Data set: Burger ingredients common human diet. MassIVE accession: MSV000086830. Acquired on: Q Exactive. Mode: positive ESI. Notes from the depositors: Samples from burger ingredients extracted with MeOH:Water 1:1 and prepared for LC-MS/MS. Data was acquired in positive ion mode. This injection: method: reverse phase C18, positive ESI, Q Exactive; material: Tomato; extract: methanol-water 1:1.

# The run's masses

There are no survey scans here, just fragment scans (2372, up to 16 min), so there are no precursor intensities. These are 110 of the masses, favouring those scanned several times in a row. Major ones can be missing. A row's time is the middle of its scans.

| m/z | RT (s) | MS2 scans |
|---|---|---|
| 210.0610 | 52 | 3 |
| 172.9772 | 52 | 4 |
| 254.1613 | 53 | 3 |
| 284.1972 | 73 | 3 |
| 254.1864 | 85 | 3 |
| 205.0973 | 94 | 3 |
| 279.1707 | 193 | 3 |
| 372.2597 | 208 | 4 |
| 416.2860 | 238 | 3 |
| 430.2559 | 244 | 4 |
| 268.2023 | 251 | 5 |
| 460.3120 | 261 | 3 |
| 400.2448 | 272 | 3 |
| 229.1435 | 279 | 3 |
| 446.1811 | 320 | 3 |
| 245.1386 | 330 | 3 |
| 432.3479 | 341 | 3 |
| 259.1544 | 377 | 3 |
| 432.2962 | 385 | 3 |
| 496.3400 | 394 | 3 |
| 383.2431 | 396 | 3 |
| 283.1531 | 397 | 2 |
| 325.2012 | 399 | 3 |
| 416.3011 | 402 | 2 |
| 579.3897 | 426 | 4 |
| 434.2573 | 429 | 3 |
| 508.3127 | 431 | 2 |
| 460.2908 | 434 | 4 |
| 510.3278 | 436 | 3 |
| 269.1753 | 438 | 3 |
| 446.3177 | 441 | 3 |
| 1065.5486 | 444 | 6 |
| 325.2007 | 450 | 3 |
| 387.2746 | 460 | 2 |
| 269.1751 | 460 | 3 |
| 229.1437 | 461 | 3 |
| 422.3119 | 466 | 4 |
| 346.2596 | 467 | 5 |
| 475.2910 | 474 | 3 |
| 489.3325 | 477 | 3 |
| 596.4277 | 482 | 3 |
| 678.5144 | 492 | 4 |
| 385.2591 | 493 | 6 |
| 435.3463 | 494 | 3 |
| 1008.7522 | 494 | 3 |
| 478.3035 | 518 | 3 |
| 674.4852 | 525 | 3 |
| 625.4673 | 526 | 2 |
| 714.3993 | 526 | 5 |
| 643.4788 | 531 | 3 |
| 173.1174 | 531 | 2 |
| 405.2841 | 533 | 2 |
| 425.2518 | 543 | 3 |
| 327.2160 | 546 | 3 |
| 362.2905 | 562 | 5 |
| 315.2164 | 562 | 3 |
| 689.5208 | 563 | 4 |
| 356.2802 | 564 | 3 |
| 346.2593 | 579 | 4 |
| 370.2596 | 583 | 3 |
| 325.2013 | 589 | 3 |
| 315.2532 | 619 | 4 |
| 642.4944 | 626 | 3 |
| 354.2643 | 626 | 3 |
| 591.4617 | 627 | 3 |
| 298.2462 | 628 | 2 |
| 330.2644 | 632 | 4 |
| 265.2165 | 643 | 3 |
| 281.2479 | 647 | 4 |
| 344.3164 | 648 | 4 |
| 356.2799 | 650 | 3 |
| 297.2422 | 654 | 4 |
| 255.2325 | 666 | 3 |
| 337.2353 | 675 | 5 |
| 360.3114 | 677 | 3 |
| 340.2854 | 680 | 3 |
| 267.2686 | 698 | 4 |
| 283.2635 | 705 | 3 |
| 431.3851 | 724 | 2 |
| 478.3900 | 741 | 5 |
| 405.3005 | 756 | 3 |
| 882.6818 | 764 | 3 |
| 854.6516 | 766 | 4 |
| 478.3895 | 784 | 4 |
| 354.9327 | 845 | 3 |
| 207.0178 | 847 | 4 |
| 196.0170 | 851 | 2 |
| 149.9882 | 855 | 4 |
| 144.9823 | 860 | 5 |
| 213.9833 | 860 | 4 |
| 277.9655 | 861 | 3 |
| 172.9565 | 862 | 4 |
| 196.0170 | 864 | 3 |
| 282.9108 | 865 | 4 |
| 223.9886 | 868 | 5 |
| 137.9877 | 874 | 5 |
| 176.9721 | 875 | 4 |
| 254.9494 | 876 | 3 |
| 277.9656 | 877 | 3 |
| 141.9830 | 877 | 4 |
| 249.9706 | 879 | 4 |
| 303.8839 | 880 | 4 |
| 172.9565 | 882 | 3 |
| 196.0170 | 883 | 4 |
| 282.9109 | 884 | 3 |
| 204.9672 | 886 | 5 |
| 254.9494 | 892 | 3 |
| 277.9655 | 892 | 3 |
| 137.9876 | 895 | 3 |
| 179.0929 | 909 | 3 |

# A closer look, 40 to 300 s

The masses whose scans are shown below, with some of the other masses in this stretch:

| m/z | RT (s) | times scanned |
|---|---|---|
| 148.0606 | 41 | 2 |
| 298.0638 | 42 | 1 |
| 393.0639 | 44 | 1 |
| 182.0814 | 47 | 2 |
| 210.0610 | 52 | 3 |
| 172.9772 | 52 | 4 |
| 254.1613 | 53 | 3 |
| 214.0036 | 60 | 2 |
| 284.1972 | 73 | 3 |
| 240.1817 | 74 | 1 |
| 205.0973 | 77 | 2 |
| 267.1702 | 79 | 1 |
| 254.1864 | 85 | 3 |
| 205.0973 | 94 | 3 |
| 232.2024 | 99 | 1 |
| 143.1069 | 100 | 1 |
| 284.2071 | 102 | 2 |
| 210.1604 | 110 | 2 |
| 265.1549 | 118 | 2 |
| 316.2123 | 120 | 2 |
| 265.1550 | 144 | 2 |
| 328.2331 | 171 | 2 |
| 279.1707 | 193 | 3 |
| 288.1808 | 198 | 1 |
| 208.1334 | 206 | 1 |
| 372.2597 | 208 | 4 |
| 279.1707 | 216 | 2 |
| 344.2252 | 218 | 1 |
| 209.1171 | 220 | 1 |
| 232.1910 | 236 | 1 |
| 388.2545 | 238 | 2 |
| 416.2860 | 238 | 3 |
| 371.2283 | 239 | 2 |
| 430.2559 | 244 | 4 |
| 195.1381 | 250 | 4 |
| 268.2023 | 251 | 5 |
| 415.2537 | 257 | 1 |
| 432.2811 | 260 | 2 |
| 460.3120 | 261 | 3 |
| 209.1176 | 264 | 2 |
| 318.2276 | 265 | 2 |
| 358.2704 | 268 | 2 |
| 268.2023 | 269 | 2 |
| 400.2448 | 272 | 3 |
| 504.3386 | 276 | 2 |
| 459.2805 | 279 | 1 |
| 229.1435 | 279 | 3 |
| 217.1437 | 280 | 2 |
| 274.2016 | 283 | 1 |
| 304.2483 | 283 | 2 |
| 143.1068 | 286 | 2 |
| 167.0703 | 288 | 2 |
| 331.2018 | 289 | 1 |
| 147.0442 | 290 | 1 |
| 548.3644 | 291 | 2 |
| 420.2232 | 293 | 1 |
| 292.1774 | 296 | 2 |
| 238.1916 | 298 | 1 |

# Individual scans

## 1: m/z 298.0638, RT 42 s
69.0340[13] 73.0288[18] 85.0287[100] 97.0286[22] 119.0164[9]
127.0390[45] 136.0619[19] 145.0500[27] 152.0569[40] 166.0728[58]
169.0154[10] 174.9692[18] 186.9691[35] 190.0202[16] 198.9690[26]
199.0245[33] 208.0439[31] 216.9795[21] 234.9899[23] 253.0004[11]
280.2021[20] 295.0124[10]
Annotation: By mass alone: 145.0500 C6H9O4+, 97.0286 C5H5O2+, 85.0287 C4H5O2+, 73.0288 C3H5O2+, 69.0340 C4H5O+.

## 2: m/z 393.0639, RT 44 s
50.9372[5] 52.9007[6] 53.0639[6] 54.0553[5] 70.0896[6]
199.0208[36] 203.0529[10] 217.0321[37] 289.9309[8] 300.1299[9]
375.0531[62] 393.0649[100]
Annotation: Tentatively Digalacturonate, O=C(O)C1OC(OC2C(C(=O)O)OC(O)C(O)C2O)C(O)C(O)C1O or a related isomer (C12H18O13, [M+Na]+). Estimated probability 0.67.
Peak formulas, by exact mass: 199.0208 C6H8NaO6+; 203.0529 C6H12NaO6+; 217.0321 C6H10NaO7+; 375.0531 C12H16NaO12+ loss of H2O; 393.0649 C12H18NaO13+ precursor

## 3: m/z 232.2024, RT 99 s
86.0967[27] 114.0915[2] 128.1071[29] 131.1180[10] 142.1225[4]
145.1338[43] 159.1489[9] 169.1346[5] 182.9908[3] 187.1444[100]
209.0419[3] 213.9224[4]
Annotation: C11H26N3O2+; most likely C11H22N2O2 as [M+NH4]+. No structure assigned. Estimated probability 0.89. Class: Carboxylic acids and derivatives.
Peak formulas, by exact mass: 86.0967 C5H12N+; 128.1071 C7H14NO+; 131.1180 C6H15N2O+; 142.1225 C8H16NO+ loss of C3H10N2O; 145.1338 C7H17N2O+ loss of C4H9NO; 159.1489 C8H19N2O+ loss of C3H7NO; 169.1346 C9H17N2O+; 187.1444 C9H19N2O2+ loss of C2H7N

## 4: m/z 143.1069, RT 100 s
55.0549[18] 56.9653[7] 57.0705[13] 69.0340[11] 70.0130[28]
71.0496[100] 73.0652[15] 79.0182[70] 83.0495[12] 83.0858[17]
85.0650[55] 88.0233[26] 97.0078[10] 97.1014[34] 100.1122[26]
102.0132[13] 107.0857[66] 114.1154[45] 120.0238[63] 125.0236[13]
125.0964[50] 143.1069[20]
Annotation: Composition C8H15O2+; not identified further. Estimated probability 1.00.
Peak formulas, by exact mass: 55.0549 C4H7+ loss of C4H8O2; 57.0705 C4H9+ loss of C4H6O2; 69.0340 C4H5O+ loss of C4H10O; 71.0496 C4H7O+ loss of C4H8O; 73.0652 C4H9O+ loss of C4H6O; 83.0495 C5H7O+ loss of C3H8O; 83.0858 C6H11+ loss of C2H4O2; 85.0650 C5H9O+ loss of C3H6O; 97.1014 C7H13+ loss of CH2O2; 107.0857 C8H11+ loss of 2 H2O; 125.0964 C8H13O+ loss of H2O; 143.1069 C8H15O2+ precursor

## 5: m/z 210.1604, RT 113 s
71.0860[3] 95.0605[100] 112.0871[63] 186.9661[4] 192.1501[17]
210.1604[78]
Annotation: C11H20N3O+; most likely C11H19N3O as [M+H]+. No structure assigned. Estimated probability 1.00. Class: Fatty Acyls.
Peak formulas, by exact mass: 95.0605 C5H7N2+; 112.0871 C5H10N3+ loss of C6H10O; 192.1501 C11H18N3+ loss of H2O; 210.1604 C11H20N3O+ precursor

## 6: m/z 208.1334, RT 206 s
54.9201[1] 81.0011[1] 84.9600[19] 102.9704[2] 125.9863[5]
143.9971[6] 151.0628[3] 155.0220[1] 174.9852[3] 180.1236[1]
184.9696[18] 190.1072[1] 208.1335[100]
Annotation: Tentative composition C12H18NO2+. The call may need more than this one scan.

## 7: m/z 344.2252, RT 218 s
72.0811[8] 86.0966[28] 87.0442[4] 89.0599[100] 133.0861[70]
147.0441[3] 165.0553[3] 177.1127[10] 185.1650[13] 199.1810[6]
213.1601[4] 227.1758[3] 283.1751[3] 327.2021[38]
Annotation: By mass alone: 133.0861 C6H13O3+, 89.0599 C4H9O2+, 86.0966 C5H12N+, 72.0811 C4H10N+.

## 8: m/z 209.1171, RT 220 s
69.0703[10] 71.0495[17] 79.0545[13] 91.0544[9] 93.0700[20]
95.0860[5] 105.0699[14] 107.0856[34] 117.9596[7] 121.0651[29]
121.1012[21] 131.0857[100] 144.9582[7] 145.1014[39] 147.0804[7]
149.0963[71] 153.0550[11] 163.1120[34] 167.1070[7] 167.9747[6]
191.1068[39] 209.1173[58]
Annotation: Tentatively 12-hydroxyjasmonic acid, O=C(O)CC1CCC(=O)C1CC=CCCO or a related isomer (C12H18O4, [M+H-H2O]+). Estimated probability 0.65.
Peak formulas, by exact mass: 69.0703 C5H9+; 71.0495 C4H7O+; 79.0545 C6H7+; 91.0544 C7H7+; 93.0700 C7H9+; 95.0860 C7H11+; 105.0699 C8H9+; 107.0856 C8H11+; 121.0651 C8H9O+ loss of C4H8O2; 131.0857 C10H11+ loss of C2H6O3; 145.1014 C11H13+ loss of CH2O2 + H2O; 147.0804 C10H11O+ loss of C2H6O2; 149.0963 C10H13O+ loss of C2H4O2; 153.0550 C8H9O3+ loss of C4H8; 163.1120 C11H15O+ loss of CH2O2; 167.1070 C10H15O2+ loss of C2H2O; 191.1068 C12H15O2+ loss of H2O; 209.1173 C12H17O3+ precursor
Structure candidates for C12H18O4 [M+H-H2O]+, most likely first: 12-hydroxyjasmonic acid, O=C(O)CC1CCC(=O)C1CC=CCCO, p=0.11; 4'-hydroxyjasmonic acid, CC(O)C=CCC1C(=O)CCC1CC(=O)O, p=0.06; not listed, p=0.83

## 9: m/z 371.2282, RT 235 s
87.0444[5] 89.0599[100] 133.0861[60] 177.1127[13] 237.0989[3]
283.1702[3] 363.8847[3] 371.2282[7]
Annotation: C16H34O9, seen as [M+H]+; assigned to Octaethylene glycol, OCCOCCOCCOCCOCCOCCOCCOCCO. Estimated probability 0.92. Class: Organooxygen compounds.
Peak formulas, by exact mass: 87.0444 C4H7O2+; 89.0599 C4H9O2+ from *CCOCCO; 133.0861 C6H13O3+ from *CCOCCOCCO; 177.1127 C8H17O4+ from *CCOCCOCCOCCO; 371.2282 C16H35O9+ precursor
Structure candidates for C16H34O9 [M+H]+, most likely first: Octaethylene glycol, OCCOCCOCCOCCOCCOCCOCCOCCO, p=0.92; not listed, p=0.08

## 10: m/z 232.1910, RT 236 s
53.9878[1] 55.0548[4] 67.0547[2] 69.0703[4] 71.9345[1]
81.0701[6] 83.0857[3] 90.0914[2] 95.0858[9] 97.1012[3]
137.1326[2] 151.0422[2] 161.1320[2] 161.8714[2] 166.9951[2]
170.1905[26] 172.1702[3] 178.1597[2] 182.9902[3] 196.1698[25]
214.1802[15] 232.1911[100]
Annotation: C12H26NO3+; most likely C12H25NO3 as [M+H]+. No structure assigned. Estimated probability 0.90.
Peak formulas, by exact mass: 55.0548 C4H7+; 67.0547 C5H7+; 69.0703 C5H9+; 81.0701 C6H9+; 83.0857 C6H11+; 90.0914 C4H12NO+; 95.0858 C7H11+; 97.1012 C7H13+; 137.1326 C10H17+; 161.1320 C12H17+; 170.1905 C11H24N+ loss of CH2O3; 172.1702 C10H22NO+ loss of C2H4O2; 178.1597 C12H20N+ loss of 3 H2O; 196.1698 C12H22NO+ loss of 2 H2O; 214.1802 C12H24NO2+ loss of H2O; 232.1911 C12H26NO3+ precursor
Structure candidates for C12H25NO3 [M+H]+, most likely first: 12-amino-3-hydroxydodecanoic acid, NCCCCCCCCCC(O)CC(=O)O, p=0.49; not listed, p=0.51

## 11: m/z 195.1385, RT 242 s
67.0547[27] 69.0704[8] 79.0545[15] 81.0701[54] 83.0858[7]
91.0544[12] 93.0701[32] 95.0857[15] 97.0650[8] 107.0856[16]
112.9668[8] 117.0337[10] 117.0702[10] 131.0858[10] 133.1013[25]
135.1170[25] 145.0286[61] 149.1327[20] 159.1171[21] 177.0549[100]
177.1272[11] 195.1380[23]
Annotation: Composition C12H19O2+; not identified further. Estimated probability 1.00.
Peak formulas, by exact mass: 67.0547 C5H7+; 69.0704 C5H9+; 79.0545 C6H7+; 81.0701 C6H9+; 83.0858 C6H11+; 91.0544 C7H7+; 93.0701 C7H9+; 95.0857 C7H11+; 97.0650 C6H9O+ loss of C6H10O; 107.0856 C8H11+ loss of C4H8O2; 117.0702 C9H9+; 131.0858 C10H11+; 133.1013 C10H13+ loss of C2H6O2; 135.1170 C10H15+ loss of C2H4O2; 149.1327 C11H17+ loss of CH2O2; 159.1171 C12H15+ loss of 2 H2O; 177.1272 C12H17O+ loss of H2O; 195.1380 C12H19O2+ precursor

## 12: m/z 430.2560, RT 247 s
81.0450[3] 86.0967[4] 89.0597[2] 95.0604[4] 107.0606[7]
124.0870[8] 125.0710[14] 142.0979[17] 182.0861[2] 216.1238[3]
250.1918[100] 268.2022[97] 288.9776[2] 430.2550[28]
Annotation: C20H36N3O7+; most likely C20H35N3O7 as [M+H]+. No structure assigned. Estimated probability 0.99. Class: Fatty Acyls.
Peak formulas, by exact mass: 107.0606 C6H7N2+; 124.0870 C6H10N3+; 125.0710 C6H9N2O+; 142.0979 C6H12N3O+; 250.1918 C14H24N3O+; 268.2022 C14H26N3O2+; 430.2550 C20H36N3O7+ precursor
Structure candidates for C20H35N3O7 [M+H]+, most likely first: CCCCCCCC(=O)NC(COC1OC(CO)C(O)C(O)C1O)Cc1cnc[nH]1 (in silico), p=0.22; not listed, p=0.78

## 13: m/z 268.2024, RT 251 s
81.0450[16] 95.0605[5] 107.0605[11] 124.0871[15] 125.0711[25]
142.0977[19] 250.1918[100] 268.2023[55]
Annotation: Composition C14H26N3O2+; not identified further. Estimated probability 1.00. Class: Fatty Acyls.
Peak formulas, by exact mass: 81.0450 C4H5N2+; 95.0605 C5H7N2+; 107.0605 C6H7N2+; 124.0871 C6H10N3+; 125.0711 C6H9N2O+; 142.0977 C6H12N3O+; 250.1918 C14H24N3O+ loss of H2O; 268.2023 C14H26N3O2+ precursor

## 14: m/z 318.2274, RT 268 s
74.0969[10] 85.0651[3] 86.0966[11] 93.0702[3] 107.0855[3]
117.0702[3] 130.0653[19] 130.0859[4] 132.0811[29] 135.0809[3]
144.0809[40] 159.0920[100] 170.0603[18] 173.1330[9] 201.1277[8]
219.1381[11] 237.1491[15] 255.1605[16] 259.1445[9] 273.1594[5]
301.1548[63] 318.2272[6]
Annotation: By mass alone: 173.1330 C13H17+, 159.0920 C10H11N2+, 86.0966 C5H12N+, 74.0969 C4H12N+.

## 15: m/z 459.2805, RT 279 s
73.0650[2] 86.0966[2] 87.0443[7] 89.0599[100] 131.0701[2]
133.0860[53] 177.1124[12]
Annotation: C20H42O11, seen as [M+H]+; assigned to decaethylene glycol, OCCOCCOCCOCCOCCOCCOCCOCCOCCOCCO. Estimated probability 0.91. Class: Organooxygen compounds.
Peak formulas, by exact mass: 87.0443 C4H7O2+; 89.0599 C4H9O2+ from *CCOCCO; 133.0860 C6H13O3+ from *CCOCCOCCO; 177.1124 C8H17O4+ from *CCOCCOCCOCCO
Structure candidates for C20H42O11 [M+H]+, most likely first: decaethylene glycol, OCCOCCOCCOCCOCCOCCOCCOCCOCCOCCO, p=0.91; not listed, p=0.09

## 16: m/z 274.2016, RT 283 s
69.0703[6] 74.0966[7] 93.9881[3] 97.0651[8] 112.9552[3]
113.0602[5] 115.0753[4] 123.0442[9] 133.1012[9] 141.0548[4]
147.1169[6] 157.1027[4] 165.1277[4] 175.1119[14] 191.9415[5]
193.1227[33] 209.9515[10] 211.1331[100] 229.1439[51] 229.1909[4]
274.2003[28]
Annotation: C14H28NO4+; most likely C14H24O4 as [M+NH4]+. No structure assigned. Estimated probability 0.94.
Peak formulas, by exact mass: 69.0703 C5H9+; 97.0651 C6H9O+; 113.0602 C6H9O2+; 115.0753 C6H11O2+; 123.0442 C7H7O2+; 133.1012 C10H13+; 147.1169 C11H15+; 175.1119 C12H15O+; 193.1227 C12H17O2+; 211.1331 C12H19O3+; 229.1439 C12H21O4+ loss of C2H7N; 274.2003 C14H28NO4+ precursor
Structure candidates for C14H24O4 [M+NH4]+, most likely first: CCOC(=O)CCCCCCCC1CCC(=O)O1 (in silico), p=0.07; ethyl 5-heptyl-2-oxooxolane-3-carboxylate, CCCCCCCC1CC(C(=O)OCC)C(=O)O1, p=0.03; not listed, p=0.90

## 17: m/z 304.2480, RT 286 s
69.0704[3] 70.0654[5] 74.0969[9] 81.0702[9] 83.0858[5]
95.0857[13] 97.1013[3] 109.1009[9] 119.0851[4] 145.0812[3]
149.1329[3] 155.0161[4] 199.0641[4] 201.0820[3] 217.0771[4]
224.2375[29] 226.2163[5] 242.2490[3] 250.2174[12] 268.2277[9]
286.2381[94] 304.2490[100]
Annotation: C16H34NO4+; most likely C16H33NO4 as [M+H]+. No structure assigned. Estimated probability 0.92.
Peak formulas, by exact mass: 70.0654 C4H8N+; 74.0969 C4H12N+; 81.0702 C6H9+; 83.0858 C6H11+; 95.0857 C7H11+; 109.1009 C8H13+; 119.0851 C9H11+; 224.2375 C15H30N+ loss of CH4O4; 226.2163 C14H28NO+ loss of C2H6O3; 250.2174 C16H28NO+ loss of 3 H2O; 268.2277 C16H30NO2+ loss of 2 H2O; 286.2381 C16H32NO3+ loss of H2O; 304.2490 C16H34NO4+ precursor

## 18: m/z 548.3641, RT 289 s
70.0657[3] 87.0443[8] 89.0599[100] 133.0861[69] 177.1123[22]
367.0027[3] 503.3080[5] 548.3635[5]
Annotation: C24H54NO12+; most likely C24H50O12 as [M+NH4]+. No structure assigned. Estimated probability 0.94. Class: Organooxygen compounds.
Peak formulas, by exact mass: 87.0443 C4H7O2+; 89.0599 C4H9O2+; 133.0861 C6H13O3+; 177.1123 C8H17O4+; 503.3080 C22H47O12+ loss of C2H7N; 548.3635 C24H54NO12+ precursor
Structure candidates for C24H50O12 [M+NH4]+, most likely first: CCOCCOCCOCCOCCOCCOCCOCCOCCOCCOCCOCCO (in silico), p=0.13; not listed, p=0.87

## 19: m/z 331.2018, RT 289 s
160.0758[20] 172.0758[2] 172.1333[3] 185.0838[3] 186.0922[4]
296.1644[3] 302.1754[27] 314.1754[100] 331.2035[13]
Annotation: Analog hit: Piperine | O=C(C=CC=Cc1ccc2c(c1)OCO2)N1CCCCC1 | [M+NH4]+ | delta +28.0313 | +C2H4. So [M+NH4]+ of C19H23NO3.
Peak formulas, by exact mass: 160.0758 C10H10NO+; 172.0758 C11H10NO+; 186.0922 C12H12NO+; 296.1644 C19H22NO2+ loss of H2O + NH3; 302.1754 C18H24NO3+ loss of CH3N; 314.1754 C19H24NO3+ loss of NH3; 331.2035 C19H27N2O3+ precursor

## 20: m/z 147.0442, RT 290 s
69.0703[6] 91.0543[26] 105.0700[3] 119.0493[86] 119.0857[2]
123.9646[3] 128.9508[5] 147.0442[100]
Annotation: Composition C9H7O2+; not identified further. Estimated probability 1.00.
Peak formulas, by exact mass: 91.0543 C7H7+ loss of C2O2; 119.0493 C8H7O+ loss of CO; 147.0442 C9H7O2+ precursor

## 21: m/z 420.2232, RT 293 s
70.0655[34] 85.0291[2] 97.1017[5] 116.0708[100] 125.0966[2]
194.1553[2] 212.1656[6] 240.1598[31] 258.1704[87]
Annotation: C19H34NO9+; most likely C19H33NO9 as [M+H]+. No structure assigned. Estimated probability 0.92. Class: Fatty Acyls.
Peak formulas, by exact mass: 70.0655 C4H8N+; 97.1017 C7H13+; 116.0708 C5H10NO2+; 212.1656 C12H22NO2+; 240.1598 C13H22NO3+; 258.1704 C13H24NO4+

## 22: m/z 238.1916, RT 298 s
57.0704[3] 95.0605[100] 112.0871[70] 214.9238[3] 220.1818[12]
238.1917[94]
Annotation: C13H24N3O+; most likely C13H23N3O as [M+H]+. No structure assigned. Estimated probability 0.99. Class: Fatty Acyls.
Peak formulas, by exact mass: 95.0605 C5H7N2+; 112.0871 C5H10N3+; 220.1818 C13H22N3+ loss of H2O; 238.1917 C13H24N3O+ precursor

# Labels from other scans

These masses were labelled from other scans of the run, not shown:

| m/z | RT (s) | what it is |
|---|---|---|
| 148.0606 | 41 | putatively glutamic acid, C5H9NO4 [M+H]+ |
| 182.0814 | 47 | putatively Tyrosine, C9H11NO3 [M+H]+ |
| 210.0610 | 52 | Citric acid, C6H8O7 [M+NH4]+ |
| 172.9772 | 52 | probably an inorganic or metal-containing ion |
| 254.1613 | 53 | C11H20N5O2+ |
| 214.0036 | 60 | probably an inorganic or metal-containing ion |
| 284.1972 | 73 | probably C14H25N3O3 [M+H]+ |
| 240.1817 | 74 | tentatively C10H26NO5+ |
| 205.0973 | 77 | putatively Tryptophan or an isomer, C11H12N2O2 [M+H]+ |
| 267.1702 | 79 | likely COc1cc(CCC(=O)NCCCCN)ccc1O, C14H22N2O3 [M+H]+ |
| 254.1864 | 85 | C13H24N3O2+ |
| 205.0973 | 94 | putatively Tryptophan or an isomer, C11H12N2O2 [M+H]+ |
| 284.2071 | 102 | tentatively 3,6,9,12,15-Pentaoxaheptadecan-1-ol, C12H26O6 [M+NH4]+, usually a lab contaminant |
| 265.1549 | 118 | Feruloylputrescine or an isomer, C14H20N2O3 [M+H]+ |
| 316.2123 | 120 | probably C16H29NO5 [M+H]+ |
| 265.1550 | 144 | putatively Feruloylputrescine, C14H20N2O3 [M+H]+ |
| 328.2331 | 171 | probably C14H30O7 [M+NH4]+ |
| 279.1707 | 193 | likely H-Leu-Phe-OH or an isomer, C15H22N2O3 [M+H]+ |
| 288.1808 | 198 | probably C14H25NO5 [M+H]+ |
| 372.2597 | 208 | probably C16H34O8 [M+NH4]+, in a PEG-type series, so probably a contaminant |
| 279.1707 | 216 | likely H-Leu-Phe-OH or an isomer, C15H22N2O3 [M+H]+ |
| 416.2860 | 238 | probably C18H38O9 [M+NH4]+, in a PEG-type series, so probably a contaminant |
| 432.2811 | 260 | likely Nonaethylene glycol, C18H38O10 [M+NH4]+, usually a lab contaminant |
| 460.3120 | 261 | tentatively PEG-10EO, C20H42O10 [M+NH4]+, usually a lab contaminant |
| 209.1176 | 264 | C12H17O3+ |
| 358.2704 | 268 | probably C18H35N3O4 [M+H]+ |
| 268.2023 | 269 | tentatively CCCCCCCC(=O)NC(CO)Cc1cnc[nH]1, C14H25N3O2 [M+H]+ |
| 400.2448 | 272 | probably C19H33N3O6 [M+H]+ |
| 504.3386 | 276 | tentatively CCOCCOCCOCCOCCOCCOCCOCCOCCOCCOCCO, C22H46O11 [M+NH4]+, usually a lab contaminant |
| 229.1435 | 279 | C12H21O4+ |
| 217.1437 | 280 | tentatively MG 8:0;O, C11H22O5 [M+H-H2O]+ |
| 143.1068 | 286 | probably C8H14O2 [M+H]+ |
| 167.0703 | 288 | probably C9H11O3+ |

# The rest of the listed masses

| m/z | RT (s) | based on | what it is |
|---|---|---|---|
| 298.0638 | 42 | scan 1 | unknown |
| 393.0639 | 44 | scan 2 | tentatively Digalacturonate or an isomer, C12H18O13 [M+Na]+ |
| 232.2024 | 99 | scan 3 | probably C11H22N2O2 [M+NH4]+ |
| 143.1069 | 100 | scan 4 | C8H15O2+ |
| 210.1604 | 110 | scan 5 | probably C11H19N3O [M+H]+ |
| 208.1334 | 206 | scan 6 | tentatively C12H18NO2+ |
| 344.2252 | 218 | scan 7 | unknown |
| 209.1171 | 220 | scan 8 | tentatively 12-hydroxyjasmonic acid or an isomer, C12H18O4 [M+H-H2O]+ |
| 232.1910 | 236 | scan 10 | probably C12H25NO3 [M+H]+ |
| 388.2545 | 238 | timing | probably [M+NH4]+ of the molecule that gives 371.2283 (Octaethylene glycol), usually a lab contaminant |
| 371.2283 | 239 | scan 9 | Octaethylene glycol, C16H34O9 [M+H]+, usually a lab contaminant |
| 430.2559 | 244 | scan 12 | probably C20H35N3O7 [M+H]+ |
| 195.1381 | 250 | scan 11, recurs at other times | C12H19O2+ (perhaps background, or a peak's tail) |
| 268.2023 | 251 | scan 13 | C14H26N3O2+ |
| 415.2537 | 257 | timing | probably [M+H]+ of the molecule that gives 432.2811 (likely Nonaethylene glycol), usually a lab contaminant |
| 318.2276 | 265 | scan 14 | unknown |
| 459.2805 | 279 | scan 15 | decaethylene glycol, C20H42O11 [M+H]+, usually a lab contaminant |
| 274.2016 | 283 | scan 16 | probably C14H24O4 [M+NH4]+ |
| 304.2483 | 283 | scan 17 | probably C16H33NO4 [M+H]+ |
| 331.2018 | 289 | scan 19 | probably C19H23NO3 [M+NH4]+ |
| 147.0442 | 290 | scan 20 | C9H7O2+ |
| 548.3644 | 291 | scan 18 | probably C24H50O12 [M+NH4]+, in a PEG-type series, so probably a contaminant |
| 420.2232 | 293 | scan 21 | probably C19H33NO9 [M+H]+ |
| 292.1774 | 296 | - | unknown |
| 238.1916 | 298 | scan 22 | probably C13H23N3O [M+H]+ |

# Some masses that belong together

- At 239 s, 2 masses probably come from one molecule, Octaethylene glycol (C16H34O9), usually a lab contaminant: 371.2283 [M+H]+ and 388.2545 [M+NH4]+.
- At 260 s, 2 masses probably come from one molecule, likely Nonaethylene glycol (C18H38O10), usually a lab contaminant: 432.2811 [M+NH4]+ and 415.2537 [M+H]+.